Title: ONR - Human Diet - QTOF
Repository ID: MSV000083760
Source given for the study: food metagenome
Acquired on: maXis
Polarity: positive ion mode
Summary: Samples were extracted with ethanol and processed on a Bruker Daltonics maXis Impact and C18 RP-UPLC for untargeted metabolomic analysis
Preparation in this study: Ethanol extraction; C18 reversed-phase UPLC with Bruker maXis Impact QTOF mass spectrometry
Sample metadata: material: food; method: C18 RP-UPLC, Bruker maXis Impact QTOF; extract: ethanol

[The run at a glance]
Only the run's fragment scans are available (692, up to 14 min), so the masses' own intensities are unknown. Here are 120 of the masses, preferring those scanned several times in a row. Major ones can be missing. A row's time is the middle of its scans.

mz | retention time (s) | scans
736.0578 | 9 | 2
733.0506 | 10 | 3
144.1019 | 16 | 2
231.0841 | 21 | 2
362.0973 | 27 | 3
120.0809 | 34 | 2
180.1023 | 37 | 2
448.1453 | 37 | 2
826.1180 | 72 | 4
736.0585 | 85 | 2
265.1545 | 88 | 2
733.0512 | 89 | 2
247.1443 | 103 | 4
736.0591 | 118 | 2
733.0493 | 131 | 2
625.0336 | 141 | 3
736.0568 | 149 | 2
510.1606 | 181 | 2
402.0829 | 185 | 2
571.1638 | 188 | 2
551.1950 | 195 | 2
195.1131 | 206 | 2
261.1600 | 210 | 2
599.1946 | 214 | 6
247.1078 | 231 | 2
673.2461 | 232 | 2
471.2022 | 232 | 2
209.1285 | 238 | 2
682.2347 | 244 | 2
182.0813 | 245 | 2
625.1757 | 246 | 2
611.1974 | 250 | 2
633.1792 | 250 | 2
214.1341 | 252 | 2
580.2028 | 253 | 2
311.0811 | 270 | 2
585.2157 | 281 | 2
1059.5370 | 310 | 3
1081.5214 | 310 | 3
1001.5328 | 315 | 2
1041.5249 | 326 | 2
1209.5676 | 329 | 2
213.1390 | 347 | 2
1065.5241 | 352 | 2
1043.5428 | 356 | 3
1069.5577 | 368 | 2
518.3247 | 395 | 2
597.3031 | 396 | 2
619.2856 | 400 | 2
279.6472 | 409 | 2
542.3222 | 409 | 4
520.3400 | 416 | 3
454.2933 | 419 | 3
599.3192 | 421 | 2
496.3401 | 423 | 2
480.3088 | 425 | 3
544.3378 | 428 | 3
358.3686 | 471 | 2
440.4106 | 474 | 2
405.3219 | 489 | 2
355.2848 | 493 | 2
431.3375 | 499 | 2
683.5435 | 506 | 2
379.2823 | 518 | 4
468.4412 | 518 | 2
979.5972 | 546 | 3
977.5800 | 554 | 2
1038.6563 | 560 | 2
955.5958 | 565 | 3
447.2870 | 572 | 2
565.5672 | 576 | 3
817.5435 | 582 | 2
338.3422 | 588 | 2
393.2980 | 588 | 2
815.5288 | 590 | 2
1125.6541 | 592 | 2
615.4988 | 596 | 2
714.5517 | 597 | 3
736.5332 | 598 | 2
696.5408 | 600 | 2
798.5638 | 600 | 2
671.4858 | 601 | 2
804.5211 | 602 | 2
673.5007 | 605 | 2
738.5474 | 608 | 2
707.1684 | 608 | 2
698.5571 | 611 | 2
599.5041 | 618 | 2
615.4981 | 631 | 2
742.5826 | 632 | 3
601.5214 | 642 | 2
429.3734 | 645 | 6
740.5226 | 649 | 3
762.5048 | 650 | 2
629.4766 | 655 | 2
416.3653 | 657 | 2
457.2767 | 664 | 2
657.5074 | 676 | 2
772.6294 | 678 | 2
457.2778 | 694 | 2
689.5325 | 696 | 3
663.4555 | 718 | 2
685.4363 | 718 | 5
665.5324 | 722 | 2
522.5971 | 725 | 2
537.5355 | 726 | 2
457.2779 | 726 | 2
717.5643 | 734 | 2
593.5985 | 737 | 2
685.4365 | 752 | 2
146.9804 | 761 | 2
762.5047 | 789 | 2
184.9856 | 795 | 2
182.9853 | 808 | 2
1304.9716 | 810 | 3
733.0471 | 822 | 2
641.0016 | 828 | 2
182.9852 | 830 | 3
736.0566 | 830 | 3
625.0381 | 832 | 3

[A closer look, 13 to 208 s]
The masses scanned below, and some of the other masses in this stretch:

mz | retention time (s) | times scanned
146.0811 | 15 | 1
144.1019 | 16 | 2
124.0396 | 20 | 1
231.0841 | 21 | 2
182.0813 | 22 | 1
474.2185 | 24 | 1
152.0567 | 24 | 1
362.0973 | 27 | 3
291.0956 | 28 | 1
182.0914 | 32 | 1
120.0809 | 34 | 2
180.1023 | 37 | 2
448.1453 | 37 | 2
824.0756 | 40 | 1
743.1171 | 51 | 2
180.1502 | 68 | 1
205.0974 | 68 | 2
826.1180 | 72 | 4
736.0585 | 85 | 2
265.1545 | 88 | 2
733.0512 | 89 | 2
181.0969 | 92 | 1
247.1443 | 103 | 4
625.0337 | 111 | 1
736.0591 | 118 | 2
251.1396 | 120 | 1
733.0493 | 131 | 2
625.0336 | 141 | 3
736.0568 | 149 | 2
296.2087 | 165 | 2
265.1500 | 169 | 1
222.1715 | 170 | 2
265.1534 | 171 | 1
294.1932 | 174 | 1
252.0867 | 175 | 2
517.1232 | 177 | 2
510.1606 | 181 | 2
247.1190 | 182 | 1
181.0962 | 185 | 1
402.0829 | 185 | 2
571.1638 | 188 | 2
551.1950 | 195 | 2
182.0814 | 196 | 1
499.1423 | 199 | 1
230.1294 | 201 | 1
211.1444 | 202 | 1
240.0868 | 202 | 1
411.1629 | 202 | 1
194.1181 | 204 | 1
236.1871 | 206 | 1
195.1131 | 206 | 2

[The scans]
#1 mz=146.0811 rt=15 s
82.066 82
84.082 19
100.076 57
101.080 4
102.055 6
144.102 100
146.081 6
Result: C6H12NO3+; most likely C6H11NO3 as [M+H]+. No structure assigned. Confidence 0.98. Likely class: Carboxylic acids and derivatives.
Possible structures for C6H11NO3 [M+H]+ (probability): O=C(O)C1CCC(O)CN1 (10%) | CN1CC(O)CC1C(=O)O (10%) | O=C(O)C1CC(O)CCN1 (3%) | other (77%)
Fragment ions: 82.066 C5H8N+ loss of CH2O2 + H2O | 84.082 C5H10N+ loss of CH2O3 | 100.076 C5H10NO+ loss of CH2O2 | 102.055 C4H8NO2+ loss of C2H4O | 146.081 precursor

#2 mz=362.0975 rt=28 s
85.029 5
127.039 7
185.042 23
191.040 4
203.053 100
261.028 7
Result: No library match. Formula: undetermined. Fragments with one fitting formula: 127.039 C6H7O3+, 85.029 C4H5O2+.

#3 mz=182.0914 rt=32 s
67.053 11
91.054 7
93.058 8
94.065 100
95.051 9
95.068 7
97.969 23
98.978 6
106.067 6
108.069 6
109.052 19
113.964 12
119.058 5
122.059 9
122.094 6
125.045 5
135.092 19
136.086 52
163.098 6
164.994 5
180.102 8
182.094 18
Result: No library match. Formula: undetermined. Mass differences fit CH2O2 to 136.086. Fragments with one fitting formula: 135.092 C8H11N2+, 94.065 C6H8N+.

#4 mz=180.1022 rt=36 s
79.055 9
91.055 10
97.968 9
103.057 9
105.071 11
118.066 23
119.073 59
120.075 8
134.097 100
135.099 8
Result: C10H14NO2+; most likely C10H13NO2 as [M+H]+. No structure assigned. A better scan would help confirm this. Confidence 0.89.
Fragment ions: 91.055 C7H7+ loss of C3H7NO2 | 118.066 C8H8N+ loss of C2H6O2 | 119.073 C8H9N+• | 134.097 C9H12N+ loss of CH2O2

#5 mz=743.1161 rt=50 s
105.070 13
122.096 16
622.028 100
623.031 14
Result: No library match. Formula: undetermined. Fragments with one fitting formula: 122.096 C8H12N+, 105.070 C8H9+.

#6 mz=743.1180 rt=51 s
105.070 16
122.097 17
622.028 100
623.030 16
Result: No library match. Formula: undetermined. Fragments with one fitting formula: 122.097 C8H12N+, 105.070 C8H9+.

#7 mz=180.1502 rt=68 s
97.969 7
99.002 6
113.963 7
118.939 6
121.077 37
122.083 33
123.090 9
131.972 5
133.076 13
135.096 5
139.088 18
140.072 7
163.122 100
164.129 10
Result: Tentative composition C10H18N3+. The call may need more than this one scan. Confidence 0.61.
Fragment ions: 121.077 C7H9N2+ loss of C3H9N | 122.083 C7H10N2+• | 163.122 C10H15N2+ loss of NH3

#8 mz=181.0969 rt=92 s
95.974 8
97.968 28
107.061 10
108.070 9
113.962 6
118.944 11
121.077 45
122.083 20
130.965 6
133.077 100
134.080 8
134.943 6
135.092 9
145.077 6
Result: Tentative composition C9H13N2O2+. The call may need more than this one scan.

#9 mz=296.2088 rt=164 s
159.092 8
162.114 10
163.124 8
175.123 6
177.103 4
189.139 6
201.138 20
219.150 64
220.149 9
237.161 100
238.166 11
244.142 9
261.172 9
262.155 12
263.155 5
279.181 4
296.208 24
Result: Tentative composition C14H26N5O2+. Confidence 0.51.
Fragment ions: 159.092 C10H11N2+ | 163.124 C10H15N2+ | 175.123 C11H15N2+ | 177.103 C10H13N2O+ | 189.139 C12H17N2+ | 219.150 C13H19N2O+ loss of CH7N3O | 237.161 C13H21N2O2+ loss of CH5N3 | 261.172 C14H21N4O+ loss of H2O + NH3 | 296.208 precursor

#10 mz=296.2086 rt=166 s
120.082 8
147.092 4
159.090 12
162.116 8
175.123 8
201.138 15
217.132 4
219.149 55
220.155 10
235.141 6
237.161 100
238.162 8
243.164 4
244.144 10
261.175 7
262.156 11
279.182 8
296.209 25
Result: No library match. Formula: undetermined.

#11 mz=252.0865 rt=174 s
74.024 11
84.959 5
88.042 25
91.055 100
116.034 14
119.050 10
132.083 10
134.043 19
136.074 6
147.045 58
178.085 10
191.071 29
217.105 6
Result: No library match. Formula: undetermined. Fragments with one fitting formula: 91.055 C7H7+, 74.024 C2H4NO2+. Commonly read as 91.055 (benzyl or tropylium), though other structures fit.

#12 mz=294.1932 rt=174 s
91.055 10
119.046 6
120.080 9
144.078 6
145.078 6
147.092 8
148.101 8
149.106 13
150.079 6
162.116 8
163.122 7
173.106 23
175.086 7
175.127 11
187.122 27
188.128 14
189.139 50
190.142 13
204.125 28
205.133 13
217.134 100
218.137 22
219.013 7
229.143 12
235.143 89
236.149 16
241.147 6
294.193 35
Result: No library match. Formula: undetermined. Fragments with one fitting formula: 147.092 C9H11N2+.

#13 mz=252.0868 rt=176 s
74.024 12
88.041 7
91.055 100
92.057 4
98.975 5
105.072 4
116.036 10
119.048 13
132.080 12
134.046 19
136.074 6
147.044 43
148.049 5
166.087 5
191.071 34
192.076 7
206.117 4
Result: Likely Phenylacetylaspartic acid, O=C(O)CC(NC(=O)Cc1ccccc1)C(=O)O (C12H13NO5, [M+H]+). Confidence 0.74. Likely class: Carboxylic acids and derivatives.
Possible structures for C12H13NO5 [M+H]+ (probability): Phenylacetylaspartic acid, O=C(O)CC(NC(=O)Cc1ccccc1)C(=O)O (74%) | other (26%)
Fragment ions: 74.024 C2H4NO2+ | 91.055 C7H7+ benzyl/tropylium | 132.080 C9H10N+ | 134.046 C4H8NO4+ | 147.044 C9H7O2+ | 166.087 C9H12NO2+ loss of C3H2O3 | 191.071 C11H11O3+ loss of CH3NO2

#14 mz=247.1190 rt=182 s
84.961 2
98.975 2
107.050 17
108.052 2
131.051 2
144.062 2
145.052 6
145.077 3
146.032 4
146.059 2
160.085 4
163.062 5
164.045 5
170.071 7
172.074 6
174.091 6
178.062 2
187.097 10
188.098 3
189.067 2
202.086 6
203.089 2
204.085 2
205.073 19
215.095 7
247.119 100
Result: C12H15N4O2+; most likely C12H14N4O2 as [M+H]+. No structure assigned. A better scan would help confirm this. Confidence 0.79.
Fragment ions: 107.050 C7H7O+ | 145.052 C9H7NO+• | 163.062 C7H7N4O+ loss of C5H8O | 170.071 C10H8N3+ loss of C2H7NO2 | 172.074 C9H8N4+• | 174.091 C11H12NO+ loss of CH3N3O | 178.062 C8H8N3O2+ loss of C4H7N | 189.067 C10H9N2O2+ loss of C2H6N2 | 205.073 C9H9N4O2+ loss of C3H6 | 247.119 precursor

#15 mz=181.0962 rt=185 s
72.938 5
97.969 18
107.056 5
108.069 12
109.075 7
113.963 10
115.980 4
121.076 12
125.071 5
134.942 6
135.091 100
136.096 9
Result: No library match. Formula: undetermined. Mass differences fit CH2O2 to 135.091, C2H4O2 to 121.076. Fragments with one fitting formula: 135.091 C8H11N2+, 125.071 C6H9N2O+, 121.076 C7H9N2+.

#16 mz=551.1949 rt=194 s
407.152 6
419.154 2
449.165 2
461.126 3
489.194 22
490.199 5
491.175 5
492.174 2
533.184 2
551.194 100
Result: C21H36NaO15+; most likely C21H36O15 as [M+Na]+. No structure assigned. Confidence 0.94.
Fragment ions: 407.152 C15H28NaO11+ | 419.154 C16H28NaO11+ | 461.126 C17H26NaO13+ loss of C4H10O2 | 489.194 C20H34NaO12+ loss of CH2O3 | 491.175 C19H32NaO13+ loss of C2H4O2 | 533.184 C21H34NaO14+ loss of H2O | 551.194 precursor

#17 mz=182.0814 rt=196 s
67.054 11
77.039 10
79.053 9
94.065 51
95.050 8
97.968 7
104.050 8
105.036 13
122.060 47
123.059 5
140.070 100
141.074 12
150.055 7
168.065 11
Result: C9H12NO3+; most likely C9H11NO3 as [M+H]+. No structure assigned. Confidence 0.98. Likely class: Pyridines and derivatives.
Fragment ions: 67.054 C5H7+ | 77.039 C6H5+ | 94.065 C6H8N+ loss of C3H4O3 | 95.050 C6H7O+ loss of C3H5NO2 | 104.050 C7H6N+ loss of C2H6O3 | 122.060 C7H8NO+ loss of C2H4O2 | 140.070 C7H10NO2+ loss of C2H2O | 150.055 C8H8NO2+ loss of CH4O

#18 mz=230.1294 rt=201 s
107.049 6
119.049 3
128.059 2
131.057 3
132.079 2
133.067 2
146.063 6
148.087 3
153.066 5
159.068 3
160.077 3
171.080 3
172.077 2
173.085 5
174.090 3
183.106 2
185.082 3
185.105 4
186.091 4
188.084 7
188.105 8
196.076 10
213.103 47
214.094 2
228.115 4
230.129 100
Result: Tentative composition C13H16N3O+. The call may need more than this one scan. Confidence 0.80.
Fragment ions: 107.049 C7H7O+ | 119.049 C8H7O+ | 148.087 C8H10N3+ loss of C5H6O | 186.091 C12H12NO+ loss of CH4N2 | 213.103 C13H13N2O+ loss of NH3 | 230.129 precursor

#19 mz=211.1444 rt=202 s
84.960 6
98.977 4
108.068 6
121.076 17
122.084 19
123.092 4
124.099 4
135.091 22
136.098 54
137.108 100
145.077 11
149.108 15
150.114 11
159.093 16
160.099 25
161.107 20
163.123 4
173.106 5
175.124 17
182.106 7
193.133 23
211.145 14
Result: C11H19N2O2+; most likely C11H18N2O2 as [M+H]+. No structure assigned. Confidence 0.99. Likely class: Diazines.
Fragment ions: 121.076 C7H9N2+ loss of C4H10O2 | 122.084 C7H10N2+• | 123.092 C7H11N2+ loss of C4H8O2 | 137.108 C8H13N2+ loss of C3H6O2 | 149.108 C9H13N2+ loss of C2H6O2 | 160.099 C10H12N2+• | 163.123 C10H15N2+ loss of CH4O2 | 175.124 C11H15N2+ loss of 2 H2O | 193.133 C11H17N2O+ loss of H2O | 211.145 precursor

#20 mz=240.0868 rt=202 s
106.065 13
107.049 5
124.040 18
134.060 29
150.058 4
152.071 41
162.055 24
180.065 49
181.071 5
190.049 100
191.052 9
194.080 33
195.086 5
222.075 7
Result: C11H14NO5+; most likely C11H13NO5 as [M+H]+. No structure assigned. Confidence 0.98.
Possible structures for C11H13NO5 [M+H]+ (probability): monocillinol B, C=C1OC2C=C(C(=O)OC)CC(O)C2NC1=O (29%) | other (71%)
Fragment ions: 106.065 C7H8N+ | 107.049 C7H7O+ | 124.040 C6H6NO2+ | 134.060 C8H8NO+ | 152.071 C8H10NO2+ loss of C3H4O3 | 162.055 C9H8NO2+ loss of C2H6O3 | 190.049 C10H8NO3+

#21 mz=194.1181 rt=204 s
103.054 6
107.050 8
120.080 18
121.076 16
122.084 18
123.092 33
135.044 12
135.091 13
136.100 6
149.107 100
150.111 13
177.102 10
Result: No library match. Formula: undetermined. Mass differences fit C3H9N to 135.044. Fragments with one fitting formula: 123.092 C7H11N2+, 121.076 C7H9N2+, 120.080 C8H10N+, 107.050 C7H7O+. Commonly read as 120.080 (phenylalanine immonium), though other structures fit.

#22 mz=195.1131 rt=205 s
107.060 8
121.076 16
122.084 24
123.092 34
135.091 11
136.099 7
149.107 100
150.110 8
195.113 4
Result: C10H15N2O2+; most likely C10H14N2O2 as [M+H]+. No structure assigned. Confidence 0.96. Likely class: Diazines.
Possible structures for C10H14N2O2 [M+H]+ (probability): 4-(5,6-dimethylpyrazin-2-yl)butanoic acid, Cc1ncc(CCCC(=O)O)nc1C (10%) | Cc1cnc(C)c(CCCC(=O)O)n1 (in silico) (7%) | Cc1cnc(CCCC(=O)O)c(C)n1 (in silico) (4%) | other (79%)
Fragment ions: 107.060 C6H7N2+ loss of C4H8O2 | 121.076 C7H9N2+ loss of C3H6O2 | 122.084 C7H10N2+• | 123.092 C7H11N2+ loss of C3H4O2 | 135.091 C8H11N2+ loss of C2H4O2 | 149.107 C9H13N2+ loss of CH2O2 | 195.113 precursor

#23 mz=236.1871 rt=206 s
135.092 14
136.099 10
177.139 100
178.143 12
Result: C12H22N5+; most likely C12H21N5 as [M+H]+. No structure assigned. Confidence 0.98.
Fragment ions: 135.092 C8H11N2+ | 136.099 C8H12N2+• | 177.139 C11H17N2+ loss of CH5N3

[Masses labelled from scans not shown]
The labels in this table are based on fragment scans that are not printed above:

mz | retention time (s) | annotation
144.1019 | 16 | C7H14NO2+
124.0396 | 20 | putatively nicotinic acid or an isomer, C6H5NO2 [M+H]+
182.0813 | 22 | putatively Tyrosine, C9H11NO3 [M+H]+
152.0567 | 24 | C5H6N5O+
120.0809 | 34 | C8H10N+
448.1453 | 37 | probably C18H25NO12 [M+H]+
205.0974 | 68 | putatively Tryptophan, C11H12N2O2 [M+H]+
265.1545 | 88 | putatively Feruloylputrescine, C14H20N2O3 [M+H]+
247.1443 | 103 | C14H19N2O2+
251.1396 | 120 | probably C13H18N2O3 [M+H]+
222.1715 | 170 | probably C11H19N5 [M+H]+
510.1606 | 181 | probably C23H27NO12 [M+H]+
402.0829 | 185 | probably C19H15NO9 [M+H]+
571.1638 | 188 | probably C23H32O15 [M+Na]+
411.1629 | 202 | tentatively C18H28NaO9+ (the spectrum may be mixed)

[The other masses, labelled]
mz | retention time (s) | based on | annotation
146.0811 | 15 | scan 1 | probably C6H11NO3 [M+H]+
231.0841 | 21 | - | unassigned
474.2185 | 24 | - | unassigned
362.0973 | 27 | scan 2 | unassigned
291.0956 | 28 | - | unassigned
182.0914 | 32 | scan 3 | unassigned
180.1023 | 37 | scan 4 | probably C10H13NO2 [M+H]+
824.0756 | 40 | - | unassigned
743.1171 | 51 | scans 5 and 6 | unassigned
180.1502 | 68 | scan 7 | tentatively C10H18N3+
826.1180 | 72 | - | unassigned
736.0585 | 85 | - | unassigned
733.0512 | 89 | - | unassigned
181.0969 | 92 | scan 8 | tentatively C9H13N2O2+
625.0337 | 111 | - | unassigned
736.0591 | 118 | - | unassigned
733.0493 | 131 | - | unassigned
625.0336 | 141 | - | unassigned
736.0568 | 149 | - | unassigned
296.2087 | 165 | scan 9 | tentatively C14H26N5O2+
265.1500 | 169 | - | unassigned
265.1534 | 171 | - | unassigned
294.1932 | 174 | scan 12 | unassigned
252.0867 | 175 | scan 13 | likely Phenylacetylaspartic acid, C12H13NO5 [M+H]+
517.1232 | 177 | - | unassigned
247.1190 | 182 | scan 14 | probably C12H14N4O2 [M+H]+
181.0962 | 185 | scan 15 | unassigned
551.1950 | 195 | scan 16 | probably C21H36O15 [M+Na]+
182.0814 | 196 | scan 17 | probably C9H11NO3 [M+H]+
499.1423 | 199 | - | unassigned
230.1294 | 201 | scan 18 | tentatively C13H16N3O+
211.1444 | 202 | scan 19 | probably C11H18N2O2 [M+H]+
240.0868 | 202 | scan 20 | probably C11H13NO5 [M+H]+
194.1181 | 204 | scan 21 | unassigned
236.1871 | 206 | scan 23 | probably C12H21N5 [M+H]+
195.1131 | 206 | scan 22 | probably C10H14N2O2 [M+H]+